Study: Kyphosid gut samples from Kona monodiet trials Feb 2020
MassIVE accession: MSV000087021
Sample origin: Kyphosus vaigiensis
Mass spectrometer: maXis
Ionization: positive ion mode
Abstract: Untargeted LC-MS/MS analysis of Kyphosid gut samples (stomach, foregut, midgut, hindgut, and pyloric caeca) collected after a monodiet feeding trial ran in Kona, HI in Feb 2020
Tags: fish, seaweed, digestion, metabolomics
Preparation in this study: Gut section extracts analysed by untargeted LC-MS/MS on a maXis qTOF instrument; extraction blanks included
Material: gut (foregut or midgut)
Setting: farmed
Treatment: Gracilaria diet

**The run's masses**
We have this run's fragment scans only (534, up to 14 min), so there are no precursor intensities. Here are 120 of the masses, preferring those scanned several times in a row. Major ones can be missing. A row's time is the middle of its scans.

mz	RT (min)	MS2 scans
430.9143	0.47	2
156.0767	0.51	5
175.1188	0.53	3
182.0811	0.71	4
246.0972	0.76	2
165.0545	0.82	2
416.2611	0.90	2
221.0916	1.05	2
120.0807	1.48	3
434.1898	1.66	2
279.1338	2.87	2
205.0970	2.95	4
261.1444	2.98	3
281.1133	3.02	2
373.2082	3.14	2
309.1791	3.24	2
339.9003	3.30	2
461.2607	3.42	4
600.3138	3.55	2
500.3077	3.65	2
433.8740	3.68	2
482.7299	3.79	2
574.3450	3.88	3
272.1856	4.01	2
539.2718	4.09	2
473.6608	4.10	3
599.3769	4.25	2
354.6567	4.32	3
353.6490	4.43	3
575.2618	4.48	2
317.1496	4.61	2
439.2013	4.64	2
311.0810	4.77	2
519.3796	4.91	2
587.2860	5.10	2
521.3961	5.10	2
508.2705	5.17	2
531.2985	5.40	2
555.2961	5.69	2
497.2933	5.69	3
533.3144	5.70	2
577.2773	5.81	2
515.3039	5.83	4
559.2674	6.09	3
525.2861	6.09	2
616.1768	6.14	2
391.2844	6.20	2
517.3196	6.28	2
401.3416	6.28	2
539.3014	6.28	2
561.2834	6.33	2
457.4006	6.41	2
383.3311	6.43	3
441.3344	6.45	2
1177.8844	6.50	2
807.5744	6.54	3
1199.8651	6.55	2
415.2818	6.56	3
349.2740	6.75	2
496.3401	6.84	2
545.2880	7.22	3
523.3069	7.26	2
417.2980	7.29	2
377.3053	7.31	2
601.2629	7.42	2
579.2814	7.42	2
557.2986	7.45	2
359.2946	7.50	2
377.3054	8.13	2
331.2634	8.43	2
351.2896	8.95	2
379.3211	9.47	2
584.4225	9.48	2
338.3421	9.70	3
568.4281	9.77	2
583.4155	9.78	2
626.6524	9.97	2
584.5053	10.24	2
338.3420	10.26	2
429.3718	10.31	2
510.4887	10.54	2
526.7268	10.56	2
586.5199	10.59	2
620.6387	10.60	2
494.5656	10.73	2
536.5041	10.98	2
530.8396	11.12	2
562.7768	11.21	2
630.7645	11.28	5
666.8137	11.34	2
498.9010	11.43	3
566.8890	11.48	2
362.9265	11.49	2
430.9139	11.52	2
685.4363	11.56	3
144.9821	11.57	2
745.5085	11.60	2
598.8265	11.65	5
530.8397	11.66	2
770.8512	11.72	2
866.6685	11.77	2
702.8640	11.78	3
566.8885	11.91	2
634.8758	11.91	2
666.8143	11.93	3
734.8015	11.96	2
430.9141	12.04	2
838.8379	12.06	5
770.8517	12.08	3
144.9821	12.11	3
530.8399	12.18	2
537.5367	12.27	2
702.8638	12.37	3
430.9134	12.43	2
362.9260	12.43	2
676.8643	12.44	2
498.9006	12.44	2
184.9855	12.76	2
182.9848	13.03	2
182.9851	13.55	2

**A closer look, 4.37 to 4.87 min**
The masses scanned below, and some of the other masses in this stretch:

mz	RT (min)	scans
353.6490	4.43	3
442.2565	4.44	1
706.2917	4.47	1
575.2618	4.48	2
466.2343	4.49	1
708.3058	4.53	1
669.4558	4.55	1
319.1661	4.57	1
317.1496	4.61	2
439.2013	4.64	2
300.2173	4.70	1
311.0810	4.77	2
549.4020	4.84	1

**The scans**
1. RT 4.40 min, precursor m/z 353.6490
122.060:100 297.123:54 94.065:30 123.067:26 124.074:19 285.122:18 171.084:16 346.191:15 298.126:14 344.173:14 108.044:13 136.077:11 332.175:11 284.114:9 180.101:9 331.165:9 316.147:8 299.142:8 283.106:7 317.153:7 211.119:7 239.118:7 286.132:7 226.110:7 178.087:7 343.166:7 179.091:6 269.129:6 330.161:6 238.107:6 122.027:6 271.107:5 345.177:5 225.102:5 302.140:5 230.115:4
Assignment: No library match. No formula scored well. Fragments with one fitting formula: 122.060 C7H8NO+, 108.044 C6H6NO+, 94.065 C6H8N+.

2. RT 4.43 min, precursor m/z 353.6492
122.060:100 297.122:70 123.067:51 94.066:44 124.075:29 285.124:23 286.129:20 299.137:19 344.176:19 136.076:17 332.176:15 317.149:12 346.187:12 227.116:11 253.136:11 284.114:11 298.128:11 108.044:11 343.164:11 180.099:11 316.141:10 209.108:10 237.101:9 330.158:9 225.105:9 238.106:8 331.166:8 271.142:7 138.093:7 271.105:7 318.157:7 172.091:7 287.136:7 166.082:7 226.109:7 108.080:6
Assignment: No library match. No formula scored well. Fragments with one fitting formula: 136.076 C8H10NO+, 122.060 C7H8NO+, 108.080 C7H10N+, 108.044 C6H6NO+. Commonly read as 136.076 (tyrosine immonium), though other structures fit.

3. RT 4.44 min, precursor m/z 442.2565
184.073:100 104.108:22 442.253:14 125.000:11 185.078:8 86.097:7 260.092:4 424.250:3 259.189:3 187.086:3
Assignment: A weak lead: LPC 11:0;O, C19H40NO8P, [M+H]+.
Peak assignments: 442.253: C19H41NO8P+ precursor; 184.073: C5H15NO4P+; 125.000: C2H6O4P+; 104.108: C5H14NO+; 86.097: C5H12N+

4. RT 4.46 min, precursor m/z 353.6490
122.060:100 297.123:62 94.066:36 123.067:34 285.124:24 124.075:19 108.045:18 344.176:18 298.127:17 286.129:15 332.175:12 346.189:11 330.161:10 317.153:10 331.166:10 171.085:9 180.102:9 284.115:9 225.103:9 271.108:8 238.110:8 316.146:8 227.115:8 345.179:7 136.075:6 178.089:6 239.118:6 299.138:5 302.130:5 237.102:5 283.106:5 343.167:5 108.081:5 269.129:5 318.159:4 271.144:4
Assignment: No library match. No formula scored well. Fragments with one fitting formula: 136.075 C8H10NO+, 122.060 C7H8NO+, 108.045 C6H6NO+.

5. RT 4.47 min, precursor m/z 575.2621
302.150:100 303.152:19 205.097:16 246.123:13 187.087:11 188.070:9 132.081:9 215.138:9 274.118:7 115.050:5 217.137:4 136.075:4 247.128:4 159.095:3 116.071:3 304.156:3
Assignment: Ion formula C30H35N6O6+; adduct and structure open.
Peak assignments: 302.150: C16H20N3O3+; 274.118: C14H16N3O3+; 246.123: C13H16N3O2+; 205.097: C11H13N2O2+; 188.070: C11H10NO2+; 187.087: C11H11N2O+; 132.081: C9H10N+; 115.050: C4H7N2O2+

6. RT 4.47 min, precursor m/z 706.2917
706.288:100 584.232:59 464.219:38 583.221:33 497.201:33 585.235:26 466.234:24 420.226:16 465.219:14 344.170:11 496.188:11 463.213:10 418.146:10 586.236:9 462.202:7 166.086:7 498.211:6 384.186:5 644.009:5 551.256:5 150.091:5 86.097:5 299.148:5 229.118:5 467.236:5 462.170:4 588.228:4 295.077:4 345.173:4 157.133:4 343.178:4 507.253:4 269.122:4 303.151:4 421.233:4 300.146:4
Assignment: Tentative composition C36H44N5O8S+.
Peak assignments: 706.288: C36H44N5O8S+ precursor; 588.228: C31H34N5O5S+; 583.221: C29H35N4O7S+; 421.233: C22H33N2O6+; 420.226: C17H34N5O5S+; 384.186: C20H26N5OS+; 344.170: C16H26NO7+; 343.178: C14H31O7S+; 303.151: C8H23N4O8+; 229.118: C10H17N2O4+; 166.086: C9H12NO2+; 150.091: C9H12NO+; 86.097: C5H12N+
Candidates for C36H43N5O8S [M+H]+, with the chance of each: C=CC1=C(C)C(Cc2[nH]c(C=c3[nH]c(=CC4=NC(=O)C(C)=C4C(C)SCC(N)C(=O)O)c(C)c3CCC(=O)O)c(CCC(=O)O)c2C)NC1=O (0.12); C=CC1=C(C)C(CC2=NC(=Cc3[nH]c(CC4NC(=O)C(C)=C4C=CSCC(N)C(=O)O)c(C)c3CCC(=O)O)C(CCC(=O)O)=C2C)NC1=O (in silico) (0.03); other (0.85)

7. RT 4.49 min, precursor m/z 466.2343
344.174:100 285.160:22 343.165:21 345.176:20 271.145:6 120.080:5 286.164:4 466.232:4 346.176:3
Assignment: Tentative composition C26H32N3O5+. Possibly formed in the source.
Peak assignments: 466.232: C26H32N3O5+ precursor; 344.174: C19H24N2O4+•; 343.165: C19H23N2O4+; 285.160: C17H21N2O2+; 271.145: C16H19N2O2+; 120.080: C8H10N+

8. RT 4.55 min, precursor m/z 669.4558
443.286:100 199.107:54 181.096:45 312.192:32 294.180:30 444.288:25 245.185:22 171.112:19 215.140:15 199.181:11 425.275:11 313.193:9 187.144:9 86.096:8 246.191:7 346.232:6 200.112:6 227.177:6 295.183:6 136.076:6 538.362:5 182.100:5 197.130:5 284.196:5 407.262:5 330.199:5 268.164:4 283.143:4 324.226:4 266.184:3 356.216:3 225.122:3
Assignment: Likely formula C33H60N6O8 ([M+H]+, ion C33H61N6O8+).
Peak assignments: 443.286: C21H39N4O6+; 425.275: C21H37N4O5+; 407.262: C16H35N6O6+; 330.199: C10H28N5O7+; 312.192: C15H26N3O4+; 294.180: C13H22N6O2+•; 284.196: C14H26N3O3+; 215.140: C10H19N2O3+; 199.181: C11H23N2O+; 199.107: C9H15N2O3+; 187.144: C9H19N2O2+; 181.096: C9H13N2O2+; 171.112: C8H15N2O2+; 136.076: C8H10NO+; 86.096: C5H12N+

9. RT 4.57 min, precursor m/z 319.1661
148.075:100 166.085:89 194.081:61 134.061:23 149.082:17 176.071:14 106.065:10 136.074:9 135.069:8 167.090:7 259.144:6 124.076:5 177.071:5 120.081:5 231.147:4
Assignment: Likely formula C17H22N2O4 ([M+H]+, ion C17H23N2O4+).
Peak assignments: 259.144: C15H19N2O2+; 194.081: C10H12NO3+; 176.071: C10H10NO2+; 149.082: C6H13O4+; 148.075: C9H10NO+; 124.076: C7H10NO+; 120.081: C8H10N+; 106.065: C7H8N+

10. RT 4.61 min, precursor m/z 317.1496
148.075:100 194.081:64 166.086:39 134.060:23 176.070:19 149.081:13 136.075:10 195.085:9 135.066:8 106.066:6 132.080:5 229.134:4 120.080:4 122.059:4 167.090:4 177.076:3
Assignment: Likely formula C17H20N2O4 ([M+H]+, ion C17H21N2O4+).
Peak assignments: 229.134: C14H17N2O+; 194.081: C10H12NO3+; 176.070: C10H10NO2+; 166.086: C9H12NO2+; 148.075: C9H10NO+; 136.075: C8H10NO+; 134.060: C8H8NO+; 132.080: C9H10N+; 106.066: C7H8N+
Candidates for C17H20N2O4 [M+H]+, with the chance of each: Cc1c(C=O)[nH]c(Cc2[nH]c(C=O)c(C)c2CCC(=O)O)c1C (in silico) (0.13); Cc1c(C=O)[nH]c(Cc2[nH]c(C=O)c(CCC(=O)O)c2C)c1C (in silico) (0.03); other (0.84)

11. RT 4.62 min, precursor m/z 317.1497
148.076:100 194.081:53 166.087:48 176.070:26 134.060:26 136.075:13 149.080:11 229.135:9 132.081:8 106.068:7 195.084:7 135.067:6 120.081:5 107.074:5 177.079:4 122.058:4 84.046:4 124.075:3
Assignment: Likely formula C17H20N2O4 ([M+H]+, ion C17H21N2O4+).
Peak assignments: 194.081: C10H12NO3+; 176.070: C10H10NO2+; 166.087: C9H12NO2+; 148.076: C9H10NO+; 136.075: C8H10NO+; 134.060: C8H8NO+; 132.081: C9H10N+; 120.081: C8H10N+
Candidates for C17H20N2O4 [M+H]+, with the chance of each: Cc1c(C=O)[nH]c(Cc2[nH]c(C=O)c(C)c2CCC(=O)O)c1C (in silico) (0.13); Cc1c(C=O)[nH]c(Cc2[nH]c(C=O)c(CCC(=O)O)c2C)c1C (in silico) (0.03); other (0.84)

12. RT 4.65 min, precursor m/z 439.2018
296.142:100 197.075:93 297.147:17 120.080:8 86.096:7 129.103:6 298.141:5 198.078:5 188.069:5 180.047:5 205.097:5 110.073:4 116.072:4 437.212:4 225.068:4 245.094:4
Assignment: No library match. No formula scored well. Fragments with one fitting formula: 129.103 C6H13N2O+, 120.080 C8H10N+, 86.096 C5H12N+.

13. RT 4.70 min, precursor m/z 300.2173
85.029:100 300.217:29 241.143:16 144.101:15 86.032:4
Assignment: CAR 9:1, C16H29NO4, [M+H]+; acylcarnitine by its class-specific fragments.
Peak assignments: 300.217: C16H30NO4+ precursor; 241.143: C13H21O4+; 144.101: C7H14NO2+; 85.029: C4H5O2+

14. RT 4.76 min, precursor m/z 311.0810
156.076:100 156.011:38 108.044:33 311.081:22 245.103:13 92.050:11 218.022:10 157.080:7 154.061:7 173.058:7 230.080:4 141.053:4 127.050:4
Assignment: Likely Sulfadimethoxine, COc1cc(NS(=O)(=O)c2ccc(N)cc2)nc(OC)n1 (C12H14N4O4S, [M+H]+).
Peak assignments: 311.081: C12H15N4O4S+ precursor; 245.103: C12H13N4O2+; 218.022: C6H8N3O4S+; 156.076: C6H10N3O2+; 156.011: C6H6NO2S+; 154.061: C6H8N3O2+; 108.044: C6H6NO+; 92.050: C6H6N+
Candidates for C12H14N4O4S [M+H]+, with the chance of each: Sulfadimethoxine, COc1cc(NS(=O)(=O)c2ccc(N)cc2)nc(OC)n1 (0.79); sulphamoprine, COc1cc(OC)nc(NS(=O)(=O)c2ccc(N)cc2)n1 (0.09); Sulfadoxine, COc1ncnc(NS(=O)(=O)c2ccc(N)cc2)c1OC (0.05); other (0.07)

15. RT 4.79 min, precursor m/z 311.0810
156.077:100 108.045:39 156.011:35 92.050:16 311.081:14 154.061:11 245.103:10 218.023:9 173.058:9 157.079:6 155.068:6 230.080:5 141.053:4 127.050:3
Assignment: Likely Sulfadimethoxine, COc1cc(NS(=O)(=O)c2ccc(N)cc2)nc(OC)n1 (C12H14N4O4S, [M+H]+).
Peak assignments: 311.081: C12H15N4O4S+ precursor; 245.103: C12H13N4O2+; 218.023: C6H8N3O4S+; 156.077: C6H10N3O2+; 156.011: C6H6NO2S+; 154.061: C6H8N3O2+; 108.045: C6H6NO+; 92.050: C6H6N+
Candidates for C12H14N4O4S [M+H]+, with the chance of each: Sulfadimethoxine, COc1cc(NS(=O)(=O)c2ccc(N)cc2)nc(OC)n1 (0.79); sulphamoprine, COc1cc(OC)nc(NS(=O)(=O)c2ccc(N)cc2)n1 (0.09); Sulfadoxine, COc1ncnc(NS(=O)(=O)c2ccc(N)cc2)c1OC (0.05); other (0.07)

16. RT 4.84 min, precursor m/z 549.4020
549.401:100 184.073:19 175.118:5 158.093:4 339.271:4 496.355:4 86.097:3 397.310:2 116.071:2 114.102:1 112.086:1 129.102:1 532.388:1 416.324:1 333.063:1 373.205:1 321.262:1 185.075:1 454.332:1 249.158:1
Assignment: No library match. No formula scored well. Fragments with one fitting formula: 158.093 C6H12N3O2+, 114.102 C5H12N3+.

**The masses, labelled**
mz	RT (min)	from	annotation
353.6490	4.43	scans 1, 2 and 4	unassigned
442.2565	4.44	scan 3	tentatively LPC 11:0;O, C19H40NO8P [M+H]+
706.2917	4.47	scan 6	tentatively C36H44N5O8S+
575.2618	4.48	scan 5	C30H35N6O6+
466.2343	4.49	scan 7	tentatively C26H32N3O5+
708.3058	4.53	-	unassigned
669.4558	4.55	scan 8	probably C33H60N6O8 [M+H]+
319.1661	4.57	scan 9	probably C17H22N2O4 [M+H]+
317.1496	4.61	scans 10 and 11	probably C17H20N2O4 [M+H]+
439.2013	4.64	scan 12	unassigned
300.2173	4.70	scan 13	CAR 9:1, C16H29NO4 [M+H]+
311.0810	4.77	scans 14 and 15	likely Sulfadimethoxine, C12H14N4O4S [M+H]+, often an added standard
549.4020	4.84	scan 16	unassigned